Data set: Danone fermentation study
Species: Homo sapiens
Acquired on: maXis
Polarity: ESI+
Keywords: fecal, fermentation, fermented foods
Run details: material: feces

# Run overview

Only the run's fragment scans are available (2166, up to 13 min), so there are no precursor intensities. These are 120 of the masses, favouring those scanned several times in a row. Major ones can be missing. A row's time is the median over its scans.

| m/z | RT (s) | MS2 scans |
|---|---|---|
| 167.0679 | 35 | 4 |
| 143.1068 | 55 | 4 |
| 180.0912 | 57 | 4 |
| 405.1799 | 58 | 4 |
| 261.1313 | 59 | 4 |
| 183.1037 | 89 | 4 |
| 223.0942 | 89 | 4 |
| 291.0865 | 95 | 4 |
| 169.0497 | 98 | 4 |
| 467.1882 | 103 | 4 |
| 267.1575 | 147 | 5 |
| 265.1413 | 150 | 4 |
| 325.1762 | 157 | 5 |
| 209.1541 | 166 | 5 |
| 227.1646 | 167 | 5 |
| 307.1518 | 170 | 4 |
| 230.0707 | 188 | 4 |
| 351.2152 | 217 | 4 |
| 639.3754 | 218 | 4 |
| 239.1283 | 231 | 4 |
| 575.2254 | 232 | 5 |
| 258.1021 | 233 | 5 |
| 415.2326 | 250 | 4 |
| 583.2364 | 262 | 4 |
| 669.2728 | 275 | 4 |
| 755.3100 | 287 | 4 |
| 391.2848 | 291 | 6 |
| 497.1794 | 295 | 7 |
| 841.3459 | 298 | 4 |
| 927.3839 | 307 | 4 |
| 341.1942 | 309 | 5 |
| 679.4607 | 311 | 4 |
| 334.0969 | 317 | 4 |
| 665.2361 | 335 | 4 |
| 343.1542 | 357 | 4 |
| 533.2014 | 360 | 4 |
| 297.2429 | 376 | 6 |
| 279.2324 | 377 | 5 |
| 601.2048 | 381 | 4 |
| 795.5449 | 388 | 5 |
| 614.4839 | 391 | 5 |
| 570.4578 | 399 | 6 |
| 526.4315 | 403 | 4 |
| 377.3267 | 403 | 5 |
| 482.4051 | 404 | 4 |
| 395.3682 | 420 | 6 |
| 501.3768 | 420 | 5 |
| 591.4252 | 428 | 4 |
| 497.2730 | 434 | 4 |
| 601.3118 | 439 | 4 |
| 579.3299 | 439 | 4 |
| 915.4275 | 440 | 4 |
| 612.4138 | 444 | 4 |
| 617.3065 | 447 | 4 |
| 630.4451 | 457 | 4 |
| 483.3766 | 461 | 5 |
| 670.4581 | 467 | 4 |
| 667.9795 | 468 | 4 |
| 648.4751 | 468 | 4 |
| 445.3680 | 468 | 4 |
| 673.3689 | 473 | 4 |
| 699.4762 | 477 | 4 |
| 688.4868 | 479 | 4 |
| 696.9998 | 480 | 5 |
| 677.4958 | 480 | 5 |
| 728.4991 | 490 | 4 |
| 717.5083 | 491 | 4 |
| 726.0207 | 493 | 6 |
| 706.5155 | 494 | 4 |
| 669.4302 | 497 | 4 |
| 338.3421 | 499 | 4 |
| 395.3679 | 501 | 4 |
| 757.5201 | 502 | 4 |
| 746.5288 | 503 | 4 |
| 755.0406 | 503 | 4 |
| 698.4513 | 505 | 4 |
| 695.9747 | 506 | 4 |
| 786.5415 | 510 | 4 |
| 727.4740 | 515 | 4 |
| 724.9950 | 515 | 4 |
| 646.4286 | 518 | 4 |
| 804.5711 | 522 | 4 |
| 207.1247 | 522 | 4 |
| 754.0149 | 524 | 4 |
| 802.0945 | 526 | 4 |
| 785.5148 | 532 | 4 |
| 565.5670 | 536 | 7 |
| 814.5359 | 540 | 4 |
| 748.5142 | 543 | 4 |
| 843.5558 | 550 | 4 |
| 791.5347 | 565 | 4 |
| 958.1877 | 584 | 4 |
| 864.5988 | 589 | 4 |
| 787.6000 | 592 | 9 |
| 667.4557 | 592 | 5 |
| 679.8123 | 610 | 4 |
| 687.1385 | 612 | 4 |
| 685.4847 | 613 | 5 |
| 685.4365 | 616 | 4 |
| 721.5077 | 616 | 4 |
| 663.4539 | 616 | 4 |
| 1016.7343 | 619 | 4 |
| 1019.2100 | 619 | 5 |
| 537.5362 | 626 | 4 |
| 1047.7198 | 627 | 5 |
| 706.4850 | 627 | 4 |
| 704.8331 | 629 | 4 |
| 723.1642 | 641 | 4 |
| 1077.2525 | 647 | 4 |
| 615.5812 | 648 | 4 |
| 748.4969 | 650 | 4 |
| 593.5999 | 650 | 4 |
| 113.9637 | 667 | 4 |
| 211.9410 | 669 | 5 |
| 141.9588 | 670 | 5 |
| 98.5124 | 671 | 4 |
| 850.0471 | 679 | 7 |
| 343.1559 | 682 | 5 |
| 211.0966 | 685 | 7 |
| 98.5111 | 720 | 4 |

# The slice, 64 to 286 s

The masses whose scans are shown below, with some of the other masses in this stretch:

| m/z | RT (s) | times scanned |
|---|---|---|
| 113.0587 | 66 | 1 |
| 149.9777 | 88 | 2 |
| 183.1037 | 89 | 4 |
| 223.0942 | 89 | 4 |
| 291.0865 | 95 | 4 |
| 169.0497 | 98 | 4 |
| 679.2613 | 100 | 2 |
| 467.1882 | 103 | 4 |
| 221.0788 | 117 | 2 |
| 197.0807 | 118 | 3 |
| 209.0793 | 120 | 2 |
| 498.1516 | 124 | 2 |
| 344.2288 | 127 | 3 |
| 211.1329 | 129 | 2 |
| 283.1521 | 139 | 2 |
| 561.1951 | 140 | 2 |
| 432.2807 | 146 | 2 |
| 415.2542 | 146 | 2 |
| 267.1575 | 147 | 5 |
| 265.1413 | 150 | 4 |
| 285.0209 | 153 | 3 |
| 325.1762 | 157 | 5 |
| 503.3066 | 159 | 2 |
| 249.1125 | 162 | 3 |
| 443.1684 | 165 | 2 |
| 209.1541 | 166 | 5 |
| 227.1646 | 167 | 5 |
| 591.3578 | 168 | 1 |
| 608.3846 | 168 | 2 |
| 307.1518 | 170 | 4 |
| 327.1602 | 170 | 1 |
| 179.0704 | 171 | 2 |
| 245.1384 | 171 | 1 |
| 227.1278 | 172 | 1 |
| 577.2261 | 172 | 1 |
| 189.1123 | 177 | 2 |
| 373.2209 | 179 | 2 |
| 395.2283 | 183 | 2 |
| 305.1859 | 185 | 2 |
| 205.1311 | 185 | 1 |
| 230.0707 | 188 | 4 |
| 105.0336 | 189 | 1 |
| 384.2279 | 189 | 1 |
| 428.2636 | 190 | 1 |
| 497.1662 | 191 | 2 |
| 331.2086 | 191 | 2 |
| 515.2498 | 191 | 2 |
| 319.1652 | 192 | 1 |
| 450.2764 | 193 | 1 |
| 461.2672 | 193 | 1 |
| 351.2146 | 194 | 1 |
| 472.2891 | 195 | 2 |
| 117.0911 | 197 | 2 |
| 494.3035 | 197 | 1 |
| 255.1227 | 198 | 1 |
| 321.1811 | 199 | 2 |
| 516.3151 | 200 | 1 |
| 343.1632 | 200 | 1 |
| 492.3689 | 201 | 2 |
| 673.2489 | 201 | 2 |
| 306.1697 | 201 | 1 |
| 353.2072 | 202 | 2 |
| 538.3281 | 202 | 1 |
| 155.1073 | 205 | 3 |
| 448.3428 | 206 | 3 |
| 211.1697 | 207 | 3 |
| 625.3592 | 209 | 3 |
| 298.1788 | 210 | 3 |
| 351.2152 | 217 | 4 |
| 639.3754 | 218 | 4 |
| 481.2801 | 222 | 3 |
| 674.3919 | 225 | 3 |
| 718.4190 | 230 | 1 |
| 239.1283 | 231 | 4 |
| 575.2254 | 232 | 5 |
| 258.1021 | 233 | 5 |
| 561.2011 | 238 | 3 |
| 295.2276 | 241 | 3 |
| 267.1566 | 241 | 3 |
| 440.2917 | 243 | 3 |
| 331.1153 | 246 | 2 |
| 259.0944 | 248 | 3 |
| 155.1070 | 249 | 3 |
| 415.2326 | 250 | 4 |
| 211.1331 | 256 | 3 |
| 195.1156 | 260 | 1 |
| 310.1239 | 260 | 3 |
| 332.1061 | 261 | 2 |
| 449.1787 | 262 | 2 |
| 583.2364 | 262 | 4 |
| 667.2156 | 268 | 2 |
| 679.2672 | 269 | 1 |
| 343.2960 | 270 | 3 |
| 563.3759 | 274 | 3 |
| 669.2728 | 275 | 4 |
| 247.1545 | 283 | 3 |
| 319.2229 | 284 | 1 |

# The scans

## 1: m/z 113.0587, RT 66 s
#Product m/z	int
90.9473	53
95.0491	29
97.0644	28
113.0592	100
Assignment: C6H9O2+; most likely C6H8O2 as [M+H]+. No structure assigned.

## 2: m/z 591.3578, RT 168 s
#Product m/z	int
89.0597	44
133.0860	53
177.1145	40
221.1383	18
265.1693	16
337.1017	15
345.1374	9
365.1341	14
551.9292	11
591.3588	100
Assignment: Likely HO-PEG13-OH, OCCOCCOCCOCCOCCOCCOCCOCCOCCOCCOCCOCCOCCO (C26H54O14, [M+H]+).

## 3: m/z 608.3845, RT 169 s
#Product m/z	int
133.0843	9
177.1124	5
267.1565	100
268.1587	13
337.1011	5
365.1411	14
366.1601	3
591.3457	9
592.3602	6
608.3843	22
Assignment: Comes out with scan 2, and the two masses fit one molecule, C26H54O14, as [M+H]+ there and [M+NH4]+ here. So this ion is probably C26H58NO14+.

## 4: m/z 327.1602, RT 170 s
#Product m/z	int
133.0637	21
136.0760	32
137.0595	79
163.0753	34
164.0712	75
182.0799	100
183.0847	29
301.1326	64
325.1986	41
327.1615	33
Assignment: Ion formula C20H23O4+; adduct and structure open. This scan alone may not settle the call. Some main peaks are unassigned, so the spectrum may be mixed.

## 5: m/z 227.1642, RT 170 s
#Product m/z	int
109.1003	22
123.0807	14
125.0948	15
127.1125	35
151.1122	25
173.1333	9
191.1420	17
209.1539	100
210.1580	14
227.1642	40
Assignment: C13H23O3+; most likely C13H22O3 as [M+H]+. No structure assigned.
Candidates for C13H22O3 [M+H]+, with the chance of each: 6,6-dimethyl-2,5,10-undecanetrione, CC(=O)CCCC(C)(C)C(=O)CCC(C)=O (0.19); none of these (0.81)
Peak assignments: 109.1003 C8H13+; 123.0807 C8H11O+; 127.1125 C8H15O+; 151.1122 C10H15O+; 173.1333 C13H17+; 209.1539 C13H21O2+; 227.1642 C13H23O3+ (precursor)

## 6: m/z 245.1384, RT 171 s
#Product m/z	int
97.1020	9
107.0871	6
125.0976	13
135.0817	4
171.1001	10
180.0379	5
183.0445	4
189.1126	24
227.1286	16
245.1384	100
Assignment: Ion formula C12H21O5+; adduct and structure open.

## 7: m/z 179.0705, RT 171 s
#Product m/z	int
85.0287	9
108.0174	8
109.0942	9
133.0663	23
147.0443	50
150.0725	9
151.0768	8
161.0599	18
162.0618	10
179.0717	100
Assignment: Ion formula C10H11O3+; adduct and structure open.

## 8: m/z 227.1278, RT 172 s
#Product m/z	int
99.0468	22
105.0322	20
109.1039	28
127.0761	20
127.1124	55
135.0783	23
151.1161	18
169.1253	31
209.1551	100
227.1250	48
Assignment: Ion formula C12H19O4+; adduct and structure open. This scan alone may not settle the call. Some main peaks are unassigned, so the spectrum may be mixed.

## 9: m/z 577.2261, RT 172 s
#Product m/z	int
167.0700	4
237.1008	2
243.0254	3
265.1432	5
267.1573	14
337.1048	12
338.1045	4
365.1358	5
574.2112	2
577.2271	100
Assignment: Tentative composition C27H38NaO12+. This scan alone may not settle the call.
Peak assignments: 167.0700 C9H11O3+; 243.0254 C11H8NaO5+; 265.1432 C15H21O4+; 267.1573 C13H24NaO4+; 337.1048 C18H18NaO5+; 365.1358 C20H22NaO5+; 577.2271 C27H38NaO12+ (precursor)

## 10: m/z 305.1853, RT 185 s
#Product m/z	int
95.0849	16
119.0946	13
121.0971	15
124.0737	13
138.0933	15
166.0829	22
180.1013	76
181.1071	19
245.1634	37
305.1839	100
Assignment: Neutral losses: C2H4O2 to 245.1634. Small ions: 121.0971 C4H13N2O2+, 95.0849 C7H11+.

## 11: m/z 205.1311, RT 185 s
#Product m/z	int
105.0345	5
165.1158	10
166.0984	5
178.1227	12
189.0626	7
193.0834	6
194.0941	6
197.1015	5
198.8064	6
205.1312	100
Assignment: Ion formula C10H18N2NaO+; adduct and structure open. This scan alone may not settle the call.

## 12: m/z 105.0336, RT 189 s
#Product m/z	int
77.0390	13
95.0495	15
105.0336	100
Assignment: Ion formula C7H5O+; adduct and structure open. This scan alone may not settle the call.

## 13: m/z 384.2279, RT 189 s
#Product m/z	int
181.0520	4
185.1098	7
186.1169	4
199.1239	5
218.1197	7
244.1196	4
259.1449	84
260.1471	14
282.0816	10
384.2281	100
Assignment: Tentative composition C22H30N3O3+.
Peak assignments: 199.1239 C13H15N2+; 259.1449 C15H19N2O2+; 384.2281 C22H30N3O3+ (precursor)

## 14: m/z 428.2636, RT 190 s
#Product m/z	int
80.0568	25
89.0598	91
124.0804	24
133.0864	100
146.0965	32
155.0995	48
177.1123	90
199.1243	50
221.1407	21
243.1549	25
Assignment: Tentative composition C22H38NO7+. This scan alone may not settle the call.
Peak assignments: 89.0598 C4H9O2+; 133.0864 C6H13O3+; 146.0965 C10H12N+; 177.1123 C8H17O4+; 221.1407 C13H19NO2+•

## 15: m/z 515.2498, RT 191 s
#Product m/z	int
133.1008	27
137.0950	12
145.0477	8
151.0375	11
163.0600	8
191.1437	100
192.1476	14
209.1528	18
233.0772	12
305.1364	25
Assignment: Ion formula C25H39O11+; adduct and structure open. This scan alone may not settle the call.
Peak assignments: 133.1008 C10H13+; 163.0600 C6H11O5+; 191.1437 C13H19O+; 209.1528 C13H21O2+

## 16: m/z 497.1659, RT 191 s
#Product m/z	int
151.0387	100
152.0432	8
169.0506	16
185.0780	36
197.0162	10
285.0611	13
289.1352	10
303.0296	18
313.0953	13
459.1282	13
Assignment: Ion formula C23H29O12+; adduct and structure open. This scan alone may not settle the call.

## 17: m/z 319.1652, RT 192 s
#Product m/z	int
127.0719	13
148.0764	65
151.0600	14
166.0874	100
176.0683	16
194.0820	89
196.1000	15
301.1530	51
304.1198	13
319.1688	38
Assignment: Tentative composition C17H23N2O4+.

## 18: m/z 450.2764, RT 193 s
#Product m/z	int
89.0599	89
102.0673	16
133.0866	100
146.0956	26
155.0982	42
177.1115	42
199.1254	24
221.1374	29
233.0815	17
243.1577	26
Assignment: Small ions: 133.0866 C6H13O3+, 89.0599 C4H9O2+. Commonly read as 133.0866 (polyethylene glycol unit), 89.0599 (polyethylene glycol unit), though other structures fit.

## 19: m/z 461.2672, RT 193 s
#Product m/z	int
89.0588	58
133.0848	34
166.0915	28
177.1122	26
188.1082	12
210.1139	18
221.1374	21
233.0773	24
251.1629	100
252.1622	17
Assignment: Tentative composition C25H37N2O6+. This scan alone may not settle the call.

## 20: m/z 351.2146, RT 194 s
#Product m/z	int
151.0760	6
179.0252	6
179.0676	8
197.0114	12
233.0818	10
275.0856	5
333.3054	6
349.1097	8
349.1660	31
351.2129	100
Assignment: Tentative composition C18H32NaO5+. This spectrum alone may not be enough to confirm it.

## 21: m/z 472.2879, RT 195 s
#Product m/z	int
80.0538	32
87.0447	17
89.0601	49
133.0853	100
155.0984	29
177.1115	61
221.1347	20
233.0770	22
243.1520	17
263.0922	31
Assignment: Small ions: 89.0601 C4H9O2+, 87.0447 C4H7O2+. Commonly read as 89.0601 (polyethylene glycol unit), though other structures fit.

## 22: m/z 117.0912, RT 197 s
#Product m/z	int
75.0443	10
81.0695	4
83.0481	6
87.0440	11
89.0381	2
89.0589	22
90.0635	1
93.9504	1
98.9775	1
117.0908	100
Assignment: C6H13O2+; most likely C6H12O2 as [M+H]+. No structure assigned. This scan alone may not settle the call.
Candidates for C6H12O2 [M+H]+, with the chance of each: Butyl acetate, CCCCOC(C)=O (0.34); ethyl butanoate, CCCC(=O)OCC (0.17); Ethyl isobutyrate, CCOC(=O)C(C)C (0.09); none of these (0.40)
Peak assignments: 75.0443 C3H7O2+; 81.0695 C6H9+; 87.0440 C4H7O2+; 89.0589 C4H9O2+; 117.0908 C6H13O2+ (precursor)

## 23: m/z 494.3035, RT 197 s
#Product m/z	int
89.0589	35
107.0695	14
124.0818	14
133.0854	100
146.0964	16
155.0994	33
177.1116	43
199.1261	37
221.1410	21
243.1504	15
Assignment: Small ions: 146.0964 C10H12N+, 107.0695 C4H11O3+.

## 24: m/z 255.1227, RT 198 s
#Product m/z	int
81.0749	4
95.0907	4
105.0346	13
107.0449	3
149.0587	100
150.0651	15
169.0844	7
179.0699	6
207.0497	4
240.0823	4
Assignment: Tentative composition C13H19O5+. This scan alone may not settle the call.

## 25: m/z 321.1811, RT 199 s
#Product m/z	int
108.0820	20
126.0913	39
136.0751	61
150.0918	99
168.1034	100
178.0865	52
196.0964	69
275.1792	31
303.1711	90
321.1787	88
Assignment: Neutral losses: H2O to 303.1711. Small ions: 150.0918 C9H12NO+, 126.0913 C7H12NO+.

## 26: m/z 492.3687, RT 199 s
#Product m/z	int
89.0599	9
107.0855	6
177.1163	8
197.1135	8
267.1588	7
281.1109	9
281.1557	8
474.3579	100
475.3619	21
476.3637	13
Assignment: C29H50NO5+; most likely C29H49NO5 as [M+H]+. No structure assigned.
Peak assignments: 107.0855 C8H11+; 267.1588 C15H23O4+; 474.3579 C29H48NO4+

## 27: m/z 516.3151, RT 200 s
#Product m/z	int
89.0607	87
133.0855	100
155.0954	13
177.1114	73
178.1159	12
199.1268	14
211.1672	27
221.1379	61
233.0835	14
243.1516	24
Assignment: Tentative composition C26H46NO9+. This scan alone may not settle the call.
Peak assignments: 133.0855 C6H13O3+; 177.1114 C8H17O4+; 221.1379 C10H21O5+; 233.0835 C16H11NO+•

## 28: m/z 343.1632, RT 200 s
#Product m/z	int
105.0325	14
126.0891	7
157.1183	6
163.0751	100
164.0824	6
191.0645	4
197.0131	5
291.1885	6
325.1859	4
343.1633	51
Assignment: Tentative composition C17H24N2NaO4+.
Peak assignments: 105.0325 C7H5O+; 126.0891 C5H13NNaO+; 163.0751 C10H11O2+; 343.1633 C17H24N2NaO4+ (precursor)

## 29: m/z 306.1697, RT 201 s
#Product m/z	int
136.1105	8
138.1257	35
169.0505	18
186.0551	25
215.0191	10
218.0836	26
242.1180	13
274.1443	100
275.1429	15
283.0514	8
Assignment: Tentative composition C17H24NO4+. This scan alone may not settle the call.
Candidates for C17H23NO4 [M+H]+, with the chance of each: COC(=O)C1=C(C)NC(C)=C(C(=O)OC)C1C1CC=CCC1 (0.22); none of these (0.78)
Peak assignments: 169.0505 C8H9O4+; 242.1180 C15H16NO2+; 274.1443 C16H20NO3+

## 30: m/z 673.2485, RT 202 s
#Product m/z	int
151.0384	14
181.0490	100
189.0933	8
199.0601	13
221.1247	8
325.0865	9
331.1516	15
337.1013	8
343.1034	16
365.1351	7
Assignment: C34H41O14+; most likely C34H40O14 as [M+H]+. No structure assigned. Class: Tannins. This scan alone may not settle the call.
Peak assignments: 151.0384 C8H7O3+; 181.0490 C9H9O4+; 199.0601 C9H11O5+; 325.0865 C22H13O3+; 343.1034 C15H19O9+

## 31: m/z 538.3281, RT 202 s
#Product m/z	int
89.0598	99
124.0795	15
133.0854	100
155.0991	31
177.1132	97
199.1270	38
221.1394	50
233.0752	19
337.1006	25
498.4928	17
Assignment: Small ions: 89.0598 C4H9O2+. Commonly read as 89.0598 (polyethylene glycol unit), though other structures fit.

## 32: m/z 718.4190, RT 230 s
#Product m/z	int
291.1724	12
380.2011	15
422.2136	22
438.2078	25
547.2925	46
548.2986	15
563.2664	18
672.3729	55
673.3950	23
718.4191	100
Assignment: Neutral losses: CH3NO to 673.3950.

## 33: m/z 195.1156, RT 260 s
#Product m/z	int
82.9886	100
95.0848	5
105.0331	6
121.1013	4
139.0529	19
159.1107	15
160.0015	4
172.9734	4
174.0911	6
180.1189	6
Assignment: C8H20O3P+; most likely C8H19O3P as [M+H]+. No structure assigned. This scan alone may not settle the call.
Candidates for C8H19O3P [M+H]+, with the chance of each: dibutyl hydrogen phosphite, CCCCOP(O)OCCCC (0.10); none of these (0.90)
Peak assignments: 82.9886 H4O3P+; 95.0848 C7H11+; 139.0529 C4H12O3P+

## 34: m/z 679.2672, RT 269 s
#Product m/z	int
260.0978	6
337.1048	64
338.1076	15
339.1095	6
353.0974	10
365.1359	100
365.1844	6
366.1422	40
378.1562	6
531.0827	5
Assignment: Candidate ion formulas, none certain: C27H43N4O16+, score 0.34.

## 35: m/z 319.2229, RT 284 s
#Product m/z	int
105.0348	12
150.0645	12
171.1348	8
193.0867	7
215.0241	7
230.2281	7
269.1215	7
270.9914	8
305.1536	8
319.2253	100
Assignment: Tentative composition C18H32NaO3+. This ion alone may not settle the call.

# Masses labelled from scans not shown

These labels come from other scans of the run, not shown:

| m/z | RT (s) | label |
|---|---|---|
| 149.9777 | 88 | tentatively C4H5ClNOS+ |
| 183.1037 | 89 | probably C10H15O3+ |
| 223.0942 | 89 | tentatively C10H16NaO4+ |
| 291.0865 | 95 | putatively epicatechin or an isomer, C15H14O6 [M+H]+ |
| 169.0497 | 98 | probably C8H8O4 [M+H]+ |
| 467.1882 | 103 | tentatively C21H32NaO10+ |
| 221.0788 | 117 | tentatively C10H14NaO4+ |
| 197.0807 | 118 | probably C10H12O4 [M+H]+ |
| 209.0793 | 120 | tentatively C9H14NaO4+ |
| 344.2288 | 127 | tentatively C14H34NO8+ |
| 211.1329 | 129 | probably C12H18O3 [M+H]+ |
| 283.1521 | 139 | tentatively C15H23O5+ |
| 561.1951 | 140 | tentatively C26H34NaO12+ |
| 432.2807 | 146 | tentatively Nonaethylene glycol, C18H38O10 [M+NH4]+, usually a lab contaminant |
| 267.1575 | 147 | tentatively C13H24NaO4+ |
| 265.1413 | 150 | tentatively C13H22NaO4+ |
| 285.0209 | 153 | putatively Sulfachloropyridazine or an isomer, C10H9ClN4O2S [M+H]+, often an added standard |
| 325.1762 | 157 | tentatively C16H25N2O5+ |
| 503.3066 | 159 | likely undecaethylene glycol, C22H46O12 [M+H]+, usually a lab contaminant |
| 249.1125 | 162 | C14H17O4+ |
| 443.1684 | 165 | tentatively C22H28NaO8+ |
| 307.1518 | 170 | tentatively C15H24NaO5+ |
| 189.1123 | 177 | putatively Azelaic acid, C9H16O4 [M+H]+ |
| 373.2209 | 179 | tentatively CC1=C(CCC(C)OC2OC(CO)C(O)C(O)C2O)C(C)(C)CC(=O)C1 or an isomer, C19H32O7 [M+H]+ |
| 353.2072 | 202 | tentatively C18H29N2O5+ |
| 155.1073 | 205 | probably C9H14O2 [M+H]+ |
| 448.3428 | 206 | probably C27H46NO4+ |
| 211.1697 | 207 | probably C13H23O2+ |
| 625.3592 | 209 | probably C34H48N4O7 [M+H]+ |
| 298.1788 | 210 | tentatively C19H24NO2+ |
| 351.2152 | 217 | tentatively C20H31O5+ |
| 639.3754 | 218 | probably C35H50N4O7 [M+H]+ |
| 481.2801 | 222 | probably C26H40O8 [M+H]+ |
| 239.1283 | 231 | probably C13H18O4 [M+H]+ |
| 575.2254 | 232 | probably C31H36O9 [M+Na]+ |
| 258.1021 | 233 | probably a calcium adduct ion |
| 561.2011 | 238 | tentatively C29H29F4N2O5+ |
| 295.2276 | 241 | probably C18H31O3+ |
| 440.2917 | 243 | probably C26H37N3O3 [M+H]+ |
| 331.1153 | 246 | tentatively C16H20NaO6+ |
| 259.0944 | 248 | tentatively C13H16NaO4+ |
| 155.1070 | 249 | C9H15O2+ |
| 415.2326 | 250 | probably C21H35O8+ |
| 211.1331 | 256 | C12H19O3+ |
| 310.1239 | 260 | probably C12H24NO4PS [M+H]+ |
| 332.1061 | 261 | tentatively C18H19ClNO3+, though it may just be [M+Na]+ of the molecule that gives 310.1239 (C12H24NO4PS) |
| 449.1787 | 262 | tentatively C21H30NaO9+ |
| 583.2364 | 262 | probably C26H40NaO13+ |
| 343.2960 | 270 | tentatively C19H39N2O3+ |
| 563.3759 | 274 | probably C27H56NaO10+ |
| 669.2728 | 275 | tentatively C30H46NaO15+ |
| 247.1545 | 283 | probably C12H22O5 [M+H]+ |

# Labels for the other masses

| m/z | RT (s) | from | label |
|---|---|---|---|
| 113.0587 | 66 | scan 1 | probably C6H8O2 [M+H]+ |
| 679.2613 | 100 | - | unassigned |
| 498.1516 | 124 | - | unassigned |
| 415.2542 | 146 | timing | probably [M+H]+ of the molecule that gives 432.2807 (tentatively Nonaethylene glycol), usually a lab contaminant |
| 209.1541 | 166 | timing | probably [M+H-H2O]+ of the molecule that gives 227.1646 (C13H22O3) |
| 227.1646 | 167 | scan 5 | probably C13H22O3 [M+H]+ |
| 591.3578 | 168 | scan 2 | likely HO-PEG13-OH, C26H54O14 [M+H]+, usually a lab contaminant |
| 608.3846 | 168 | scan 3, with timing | probably [M+NH4]+ of the molecule that gives 591.3578 (likely HO-PEG13-OH), usually a lab contaminant |
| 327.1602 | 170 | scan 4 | probably C20H23O4+ (the spectrum may be mixed) |
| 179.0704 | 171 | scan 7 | probably C10H11O3+ |
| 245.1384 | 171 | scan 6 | probably C12H21O5+ |
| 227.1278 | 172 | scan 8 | probably C12H19O4+ (the spectrum may be mixed) |
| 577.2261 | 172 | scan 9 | tentatively C27H38NaO12+ |
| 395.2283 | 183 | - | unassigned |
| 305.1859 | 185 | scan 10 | unassigned |
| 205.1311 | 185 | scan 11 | probably C10H18N2NaO+ |
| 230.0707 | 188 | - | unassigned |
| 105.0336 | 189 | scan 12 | probably C7H5O+ |
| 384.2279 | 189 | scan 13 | tentatively C22H30N3O3+ |
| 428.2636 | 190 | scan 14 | tentatively C22H38NO7+, in a PEG-type series, so probably a contaminant |
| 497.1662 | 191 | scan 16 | probably C23H29O12+ |
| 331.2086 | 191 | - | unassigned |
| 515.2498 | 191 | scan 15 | probably C25H39O11+ |
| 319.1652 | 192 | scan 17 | tentatively C17H23N2O4+ |
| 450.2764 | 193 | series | probably a PEG-type polymer or detergent, one of a series with steps of C2H4O |
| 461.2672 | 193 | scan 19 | tentatively C25H37N2O6+ |
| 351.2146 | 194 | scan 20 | tentatively C18H32NaO5+ |
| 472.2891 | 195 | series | probably a PEG-type polymer or detergent, one of a series with steps of C2H4O |
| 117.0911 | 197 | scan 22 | probably C6H12O2 [M+H]+ |
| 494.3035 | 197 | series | probably a PEG-type polymer or detergent, one of a series with steps of C2H4O |
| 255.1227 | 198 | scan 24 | tentatively C13H19O5+ |
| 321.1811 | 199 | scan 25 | unassigned |
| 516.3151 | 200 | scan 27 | tentatively C26H46NO9+, in a PEG-type series, so probably a contaminant |
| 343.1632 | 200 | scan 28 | tentatively C17H24N2NaO4+ |
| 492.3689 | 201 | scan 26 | probably C29H49NO5 [M+H]+ |
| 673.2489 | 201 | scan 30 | probably C34H40O14 [M+H]+ |
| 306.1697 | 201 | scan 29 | tentatively C17H24NO4+ |
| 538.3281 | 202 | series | probably a PEG-type polymer or detergent, one of a series with steps of C2H4O |
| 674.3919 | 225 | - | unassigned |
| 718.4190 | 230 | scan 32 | unassigned |
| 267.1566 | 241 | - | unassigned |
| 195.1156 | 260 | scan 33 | probably C8H19O3P [M+H]+ |
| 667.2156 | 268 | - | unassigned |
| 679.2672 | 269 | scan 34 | unassigned |
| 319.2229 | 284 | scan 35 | tentatively C18H32NaO3+ |

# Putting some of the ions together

- At 146 s, 2 masses probably come from one molecule, tentatively Nonaethylene glycol (C18H38O10), usually a lab contaminant: 432.2807 [M+NH4]+ and 415.2542 [M+H]+.
- At 167 s, 2 masses probably come from one molecule, C13H22O3: 227.1646 [M+H]+ and 209.1541 [M+H-H2O]+.
- At 168 s, 2 masses probably come from one molecule, likely HO-PEG13-OH (C26H54O14), usually a lab contaminant: 591.3578 [M+H]+ and 608.3846 [M+NH4]+.